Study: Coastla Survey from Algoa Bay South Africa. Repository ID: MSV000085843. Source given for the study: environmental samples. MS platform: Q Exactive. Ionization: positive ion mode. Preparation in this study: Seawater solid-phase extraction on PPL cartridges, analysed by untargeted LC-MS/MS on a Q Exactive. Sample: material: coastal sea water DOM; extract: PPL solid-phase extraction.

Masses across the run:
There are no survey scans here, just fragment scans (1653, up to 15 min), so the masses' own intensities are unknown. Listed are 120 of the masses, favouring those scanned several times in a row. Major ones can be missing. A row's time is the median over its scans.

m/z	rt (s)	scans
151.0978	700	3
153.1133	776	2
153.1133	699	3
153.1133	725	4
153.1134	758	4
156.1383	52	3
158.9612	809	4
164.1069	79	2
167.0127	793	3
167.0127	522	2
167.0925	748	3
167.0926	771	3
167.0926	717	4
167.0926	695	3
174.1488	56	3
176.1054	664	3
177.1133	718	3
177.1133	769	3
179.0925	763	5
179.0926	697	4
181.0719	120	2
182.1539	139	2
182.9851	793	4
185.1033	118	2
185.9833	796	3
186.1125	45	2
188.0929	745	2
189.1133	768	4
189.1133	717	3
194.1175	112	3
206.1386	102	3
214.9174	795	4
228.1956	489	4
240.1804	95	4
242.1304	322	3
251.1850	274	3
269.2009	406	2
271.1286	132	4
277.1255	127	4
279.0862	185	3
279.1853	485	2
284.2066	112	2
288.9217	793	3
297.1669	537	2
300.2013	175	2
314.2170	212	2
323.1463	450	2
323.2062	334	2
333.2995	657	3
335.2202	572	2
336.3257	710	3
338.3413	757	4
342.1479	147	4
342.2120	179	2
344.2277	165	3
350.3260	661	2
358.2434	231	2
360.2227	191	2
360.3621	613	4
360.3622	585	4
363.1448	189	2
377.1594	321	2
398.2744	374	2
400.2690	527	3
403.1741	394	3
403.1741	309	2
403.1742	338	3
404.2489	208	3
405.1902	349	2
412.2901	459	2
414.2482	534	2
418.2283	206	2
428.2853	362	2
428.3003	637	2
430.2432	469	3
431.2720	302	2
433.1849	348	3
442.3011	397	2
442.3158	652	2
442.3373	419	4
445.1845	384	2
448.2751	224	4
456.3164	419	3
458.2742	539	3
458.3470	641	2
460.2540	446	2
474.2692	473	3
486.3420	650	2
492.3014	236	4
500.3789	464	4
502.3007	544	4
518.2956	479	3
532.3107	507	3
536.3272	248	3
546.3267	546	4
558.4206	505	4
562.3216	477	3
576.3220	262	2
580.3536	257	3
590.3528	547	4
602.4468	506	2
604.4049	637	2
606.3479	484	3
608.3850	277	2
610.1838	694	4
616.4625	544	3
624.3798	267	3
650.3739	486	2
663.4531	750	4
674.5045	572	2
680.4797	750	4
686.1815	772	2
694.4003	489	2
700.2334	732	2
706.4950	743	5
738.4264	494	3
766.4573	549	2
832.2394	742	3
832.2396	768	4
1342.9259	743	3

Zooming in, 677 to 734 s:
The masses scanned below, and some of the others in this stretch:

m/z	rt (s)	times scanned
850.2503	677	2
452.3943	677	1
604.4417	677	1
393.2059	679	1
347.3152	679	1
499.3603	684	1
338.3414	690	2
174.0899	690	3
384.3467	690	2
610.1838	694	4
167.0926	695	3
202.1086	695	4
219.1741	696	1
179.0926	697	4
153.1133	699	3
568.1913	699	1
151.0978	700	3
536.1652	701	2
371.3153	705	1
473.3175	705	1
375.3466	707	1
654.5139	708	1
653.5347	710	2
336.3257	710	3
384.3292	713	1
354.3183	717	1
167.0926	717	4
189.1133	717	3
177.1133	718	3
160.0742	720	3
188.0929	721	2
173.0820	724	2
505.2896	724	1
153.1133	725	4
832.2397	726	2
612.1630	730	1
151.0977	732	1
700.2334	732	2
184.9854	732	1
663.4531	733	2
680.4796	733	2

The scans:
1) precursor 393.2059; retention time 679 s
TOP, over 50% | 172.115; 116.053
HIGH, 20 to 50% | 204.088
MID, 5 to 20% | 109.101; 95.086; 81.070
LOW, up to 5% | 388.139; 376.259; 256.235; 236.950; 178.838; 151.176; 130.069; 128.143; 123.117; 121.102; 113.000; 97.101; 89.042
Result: Likely formula C18H36N2OS3 ([M+H]+, ion C18H37N2OS3+). Estimated probability 0.74.
Structure candidates for C18H36N2OS3 [M+H]+, most likely first:
  0.10 CCCCN(CCCC)C(=O)SSC(=S)N(CCCC)CCCC (in silico)
  0.05 CCCCN(CCCC)C(=S)S(=O)C(=S)N(CCCC)CCCC (in silico)
  0.85 other
Peak assignments:
  81.070 = C6H9+
  89.042 = C4H9S+
  95.086 = C7H11+
  109.101 = C8H13+
  116.053 = C5H10NS+
  172.115 = C9H18NS+
  204.088 = C9H18NS2+

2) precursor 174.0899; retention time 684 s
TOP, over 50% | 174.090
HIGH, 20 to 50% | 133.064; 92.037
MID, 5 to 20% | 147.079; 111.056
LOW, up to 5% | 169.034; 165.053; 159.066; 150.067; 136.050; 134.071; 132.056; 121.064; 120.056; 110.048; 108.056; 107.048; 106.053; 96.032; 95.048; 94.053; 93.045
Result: Precursor loses HCN to 147.079. Fragments with one fitting formula: 159.066 C8H7N4+, 134.071 C7H8N3+, 132.056 C7H6N3+.

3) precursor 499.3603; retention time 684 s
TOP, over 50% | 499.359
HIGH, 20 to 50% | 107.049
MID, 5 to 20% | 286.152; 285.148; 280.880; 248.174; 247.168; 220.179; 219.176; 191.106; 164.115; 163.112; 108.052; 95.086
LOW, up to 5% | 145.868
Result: Fragments with one fitting formula: 163.112 C11H15O+, 107.049 C7H7O+, 95.086 C7H11+.

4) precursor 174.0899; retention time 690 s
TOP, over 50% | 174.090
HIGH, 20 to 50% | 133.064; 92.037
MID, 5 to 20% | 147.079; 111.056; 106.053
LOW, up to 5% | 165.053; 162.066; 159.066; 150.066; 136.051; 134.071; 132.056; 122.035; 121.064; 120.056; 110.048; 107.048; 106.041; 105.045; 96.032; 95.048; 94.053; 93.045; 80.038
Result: Precursor loses HCN to 147.079. Fragments with one fitting formula: 134.071 C7H8N3+, 132.056 C7H6N3+.

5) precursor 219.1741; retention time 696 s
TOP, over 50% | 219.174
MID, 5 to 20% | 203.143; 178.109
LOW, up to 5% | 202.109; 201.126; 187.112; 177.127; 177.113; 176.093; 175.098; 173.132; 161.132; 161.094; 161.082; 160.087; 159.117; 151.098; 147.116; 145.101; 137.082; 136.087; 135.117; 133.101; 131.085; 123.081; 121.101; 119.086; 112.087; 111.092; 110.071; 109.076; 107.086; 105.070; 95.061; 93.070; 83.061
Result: The ion is C15H23O+.

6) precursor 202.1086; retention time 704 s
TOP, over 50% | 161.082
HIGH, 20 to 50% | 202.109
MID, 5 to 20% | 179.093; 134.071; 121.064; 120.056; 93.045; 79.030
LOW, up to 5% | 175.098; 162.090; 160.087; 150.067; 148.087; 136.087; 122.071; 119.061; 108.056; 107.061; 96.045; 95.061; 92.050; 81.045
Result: The ion is C10H12N5+. Estimated probability 0.99.
Peak assignments:
  79.030 = C4H3N2+
  93.045 = C5H5N2+
  120.056 = C6H6N3+ (loss of C4H6N2)
  134.071 = C7H8N3+ (loss of C3H4N2)
  161.082 = C8H9N4+ (loss of C2H3N)
  175.098 = C9H11N4+ (loss of HCN)
  202.109 = C10H12N5+ (precursor)

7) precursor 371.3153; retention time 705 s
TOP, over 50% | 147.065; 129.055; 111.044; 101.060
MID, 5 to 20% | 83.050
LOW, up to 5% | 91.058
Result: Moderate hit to Di(2-ethylhexyl) adipate, CCCCC(CC)COC(=O)CCCCC(=O)OCC(CC)CCCC; C22H42O4 as [M+H]+. The formula is firmer than the structure.
Peak assignments:
  83.050 = C5H7O+
  101.060 = C5H9O2+
  111.044 = C6H7O2+
  129.055 = C6H9O3+
  147.065 = C6H11O4+

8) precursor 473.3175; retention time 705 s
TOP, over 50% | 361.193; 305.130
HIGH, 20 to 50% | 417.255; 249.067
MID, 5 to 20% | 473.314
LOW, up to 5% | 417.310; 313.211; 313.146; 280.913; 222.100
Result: Likely formula C29H45O3P ([M+H]+, ion C29H46O3P+). Estimated probability 0.92.
Structure candidates for C29H45O3P [M+H]+, most likely first:
  0.25 CC(C)(C)c1ccc(OP(C)(=O)Oc2ccc(C(C)(C)C)cc2C(C)(C)C)c(C(C)(C)C)c1
  0.14 bis(2,4-ditert-butylphenyl) methyl phosphite, COP(Oc1ccc(C(C)(C)C)cc1C(C)(C)C)Oc1ccc(C(C)(C)C)cc1C(C)(C)C
  0.11 Cc1cc(C(C)(C)C)c(OP(O)Oc2ccc(C(C)(C)C)cc2C(C)(C)C)c(C(C)(C)C)c1
  0.50 other
Peak assignments:
  249.067 = C13H14O3P+
  305.130 = C17H22O3P+
  361.193 = C21H30O3P+
  417.255 = C25H38O3P+ (loss of C4H8)
  473.314 = C29H46O3P+ (precursor)

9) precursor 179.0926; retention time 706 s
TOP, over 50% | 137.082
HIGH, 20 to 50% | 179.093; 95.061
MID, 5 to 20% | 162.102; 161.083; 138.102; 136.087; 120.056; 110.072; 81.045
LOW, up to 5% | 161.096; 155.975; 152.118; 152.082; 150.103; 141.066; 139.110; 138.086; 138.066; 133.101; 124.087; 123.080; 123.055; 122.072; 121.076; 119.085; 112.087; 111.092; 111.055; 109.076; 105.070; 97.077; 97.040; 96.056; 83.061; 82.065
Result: The ion is C8H11N4O+. Estimated probability 0.96.
Peak assignments:
  81.045 = C4H5N2+ (loss of C4H6N2O)
  95.061 = C5H7N2+ (loss of C3H4N2O)
  96.056 = C4H6N3+ (loss of C4H5NO)
  97.040 = C4H5N2O+ (loss of C4H6N2)
  97.077 = C5H9N2+ (loss of C3H2N2O)
  110.072 = C5H8N3+ (loss of C3H3NO)
  120.056 = C6H6N3+ (loss of C2H5NO)
  136.087 = C7H10N3+ (loss of HNCO)
  137.082 = C6H9N4+ (loss of C2H2O)
  161.083 = C8H9N4+ (loss of H2O)
  179.093 = C8H11N4O+ (precursor)

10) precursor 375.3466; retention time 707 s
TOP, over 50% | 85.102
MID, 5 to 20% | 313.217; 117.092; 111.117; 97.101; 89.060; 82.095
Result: Likely formula C22H46O4 ([M+H]+, ion C22H47O4+). Estimated probability 0.72.
Structure candidates for C22H46O4 [M+H]+, most likely first:
  0.09 2-[2-(2-hexadecoxyethoxy)ethoxy]ethanol, CCCCCCCCCCCCCCCCOCCOCCOCCO
  0.05 2-[2-[2-(11-methyldodecoxy)propoxy]propoxy]propan-1-ol, CC(C)CCCCCCCCCCOC(C)COC(C)COC(C)CO
  0.04 1-(2-hexyldecoxy)-3-(2-hydroxypropoxy)propan-2-ol, CCCCCCCCC(CCCCCC)COCC(O)COCC(C)O
  0.04 CCCCCCCCCCCCCOCC(C)OCC(C)OCC(C)O (in silico)
  0.78 other
Peak assignments:
  85.102 = C6H13+
  97.101 = C7H13+
  111.117 = C8H15+
  117.092 = C6H13O2+

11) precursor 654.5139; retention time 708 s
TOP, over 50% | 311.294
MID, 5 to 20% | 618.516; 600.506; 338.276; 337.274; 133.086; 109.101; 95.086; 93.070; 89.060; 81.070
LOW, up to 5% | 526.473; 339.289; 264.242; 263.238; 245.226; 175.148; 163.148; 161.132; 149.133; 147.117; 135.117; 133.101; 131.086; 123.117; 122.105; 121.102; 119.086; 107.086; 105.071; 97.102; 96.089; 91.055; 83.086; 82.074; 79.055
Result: Best ion formula, uncertain: C34H72NO10+. The call may need more than this one scan. Estimated probability 0.52.
Structure candidates for C34H68O10 [M+NH4]+, most likely first:
  0.19 CCCCCCCCCCCCCCCC(=O)OCCOCCOCCOCCOCCOCCOCCOCCOCC
  0.10 CCCCCCCCCCCCCCCCCC(=O)OCCOCCOCCOCCOCCOCCOCCOCCO
  0.71 other
Peak assignments:
  81.070 = C6H9+
  83.086 = C6H11+
  93.070 = C7H9+
  95.086 = C7H11+
  107.086 = C8H11+
  109.101 = C8H13+
  311.294 = C20H39O2+
  337.274 = C21H37O3+

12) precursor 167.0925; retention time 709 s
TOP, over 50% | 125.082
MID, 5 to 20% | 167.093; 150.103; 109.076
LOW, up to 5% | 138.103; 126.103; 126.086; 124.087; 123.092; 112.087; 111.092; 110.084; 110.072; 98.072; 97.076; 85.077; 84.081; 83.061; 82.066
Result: Likely formula C7H10N4O ([M+H]+, ion C7H11N4O+). Estimated probability 0.91. Likely class: Organonitrogen compounds.
Structure candidates for C7H10N4O [M+H]+, most likely first:
  0.09 CC(=O)Nc1nc(C)nc(C)n1 (in silico)
  0.05 CC(=O)Nc1nnc(C)c(C)n1 (in silico)
  0.04 N-(4-amino-2-methylpyrimidin-5-yl)acetamide, CC(=O)Nc1cnc(C)nc1N
  0.82 other
Peak assignments:
  109.076 = C6H9N2+ (loss of CH2N2O)
  125.082 = C5H9N4+ (loss of C2H2O)
  167.093 = C7H11N4O+ (precursor)

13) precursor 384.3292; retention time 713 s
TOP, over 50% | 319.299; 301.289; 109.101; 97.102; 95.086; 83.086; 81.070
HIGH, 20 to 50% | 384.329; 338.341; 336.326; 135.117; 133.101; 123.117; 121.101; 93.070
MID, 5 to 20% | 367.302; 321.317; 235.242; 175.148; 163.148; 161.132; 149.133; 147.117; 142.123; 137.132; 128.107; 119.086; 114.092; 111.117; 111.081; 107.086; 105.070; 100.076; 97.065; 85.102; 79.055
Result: Likely formula C23H45NOS ([M+H]+, ion C23H46NOS+). Estimated probability 0.85.
Peak assignments:
  79.055 = C6H7+
  81.070 = C6H9+
  83.086 = C6H11+
  85.102 = C6H13+
  93.070 = C7H9+
  95.086 = C7H11+
  97.065 = C6H9O+
  97.102 = C7H13+
  100.076 = C5H10NO+
  105.070 = C8H9+
  107.086 = C8H11+
  109.101 = C8H13+
  111.081 = C7H11O+
  111.117 = C8H15+
  114.092 = C6H12NO+
  119.086 = C9H11+
  121.101 = C9H13+
  123.117 = C9H15+
  128.107 = C7H14NO+
  133.101 = C10H13+
  135.117 = C10H15+
  137.132 = C10H17+
  142.123 = C8H16NO+
  147.117 = C11H15+
  149.133 = C11H17+
  161.132 = C12H17+
  163.148 = C12H19+
  175.148 = C13H19+
  235.242 = C17H31+
  301.289 = C22H37+
  319.299 = C22H39O+
  321.317 = C22H41O+ (loss of CH5NS)
  336.326 = C22H42NO+ (loss of CH4S)
  338.341 = C22H44NO+ (loss of CH2S)
  384.329 = C23H46NOS+ (precursor)

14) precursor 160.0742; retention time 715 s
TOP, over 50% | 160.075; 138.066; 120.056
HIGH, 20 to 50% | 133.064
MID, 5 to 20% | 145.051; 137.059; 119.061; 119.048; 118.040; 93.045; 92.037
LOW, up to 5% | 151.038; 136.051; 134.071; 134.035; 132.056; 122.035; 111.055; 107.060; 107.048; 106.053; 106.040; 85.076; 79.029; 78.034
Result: Precursor loses HCN to 133.064. Fragments with one fitting formula: 145.051 C7H5N4+, 120.056 C6H6N3+, 119.061 C7H7N2+, 118.040 C6H4N3+, 93.045 C5H5N2+.

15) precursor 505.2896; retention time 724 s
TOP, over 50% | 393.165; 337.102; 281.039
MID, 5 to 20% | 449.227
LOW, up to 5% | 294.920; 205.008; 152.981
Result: Best ion formula, uncertain: C29H46O3PS+. Estimated probability 0.73.
Structure candidates for C29H45O3PS [M+H]+, most likely first:
  0.16 CSP(=O)(Oc1ccc(C(C)(C)C)cc1C(C)(C)C)Oc1ccc(C(C)(C)C)cc1C(C)(C)C (in silico)
  0.84 other
Peak assignments:
  281.039 = C13H14O3PS+
  337.102 = C17H22O3PS+
  393.165 = C21H30O3PS+
  449.227 = C25H38O3PS+ (loss of C4H8)

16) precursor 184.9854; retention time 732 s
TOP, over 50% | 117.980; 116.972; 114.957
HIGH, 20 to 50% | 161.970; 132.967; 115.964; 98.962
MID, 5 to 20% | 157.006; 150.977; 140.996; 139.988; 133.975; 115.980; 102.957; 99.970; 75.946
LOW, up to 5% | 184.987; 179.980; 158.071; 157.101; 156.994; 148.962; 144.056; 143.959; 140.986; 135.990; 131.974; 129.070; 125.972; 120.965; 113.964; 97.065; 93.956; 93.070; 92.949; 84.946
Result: Reads as inorganic or metal-containing ion. Estimated probability 0.80.

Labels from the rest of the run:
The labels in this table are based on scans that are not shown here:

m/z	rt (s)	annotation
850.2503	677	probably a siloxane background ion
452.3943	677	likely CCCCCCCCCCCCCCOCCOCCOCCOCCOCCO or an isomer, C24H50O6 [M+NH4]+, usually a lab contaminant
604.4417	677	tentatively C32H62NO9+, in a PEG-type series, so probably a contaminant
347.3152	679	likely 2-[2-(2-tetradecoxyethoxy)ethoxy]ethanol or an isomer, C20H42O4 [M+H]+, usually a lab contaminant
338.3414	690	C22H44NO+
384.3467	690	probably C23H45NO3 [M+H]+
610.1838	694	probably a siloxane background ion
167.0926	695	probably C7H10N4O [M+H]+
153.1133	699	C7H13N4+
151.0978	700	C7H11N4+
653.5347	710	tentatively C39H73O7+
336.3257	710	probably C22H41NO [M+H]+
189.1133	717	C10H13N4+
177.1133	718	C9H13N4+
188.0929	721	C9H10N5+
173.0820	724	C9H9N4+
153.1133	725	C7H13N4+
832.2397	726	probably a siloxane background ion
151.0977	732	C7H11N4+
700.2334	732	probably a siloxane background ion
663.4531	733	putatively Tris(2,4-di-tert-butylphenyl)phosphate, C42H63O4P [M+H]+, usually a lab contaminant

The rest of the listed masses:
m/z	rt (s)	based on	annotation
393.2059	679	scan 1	probably C18H36N2OS3 [M+H]+
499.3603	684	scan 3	unlabelled
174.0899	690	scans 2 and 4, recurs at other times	unlabelled (perhaps background, or a peak's tail)
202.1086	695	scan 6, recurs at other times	C10H12N5+ (perhaps background, or a peak's tail)
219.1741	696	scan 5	probably C15H23O+
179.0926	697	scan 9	C8H11N4O+
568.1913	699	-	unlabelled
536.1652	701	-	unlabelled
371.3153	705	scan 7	tentatively Di(2-ethylhexyl) adipate or an isomer, C22H42O4 [M+H]+, usually a lab contaminant
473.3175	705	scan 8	probably C29H45O3P [M+H]+
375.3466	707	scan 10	probably C22H46O4 [M+H]+
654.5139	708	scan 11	tentatively C34H72NO10+
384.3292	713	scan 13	probably C23H45NOS [M+H]+
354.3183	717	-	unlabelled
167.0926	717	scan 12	probably C7H10N4O [M+H]+
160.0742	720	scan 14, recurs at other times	unlabelled (perhaps background, or a peak's tail)
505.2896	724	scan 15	tentatively C29H46O3PS+
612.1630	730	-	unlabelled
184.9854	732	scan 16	probably an inorganic or metal-containing ion
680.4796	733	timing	probably [M+NH4]+ of the molecule that gives 663.4531 (putatively Tris(2,4-di-tert-butylphenyl)phosphate), usually a lab contaminant

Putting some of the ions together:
- At 733 s, 2 masses probably come from one molecule, putatively Tris(2,4-di-tert-butylphenyl)phosphate (C42H63O4P), usually a lab contaminant: 663.4531 [M+H]+ and 680.4796 [M+NH4]+.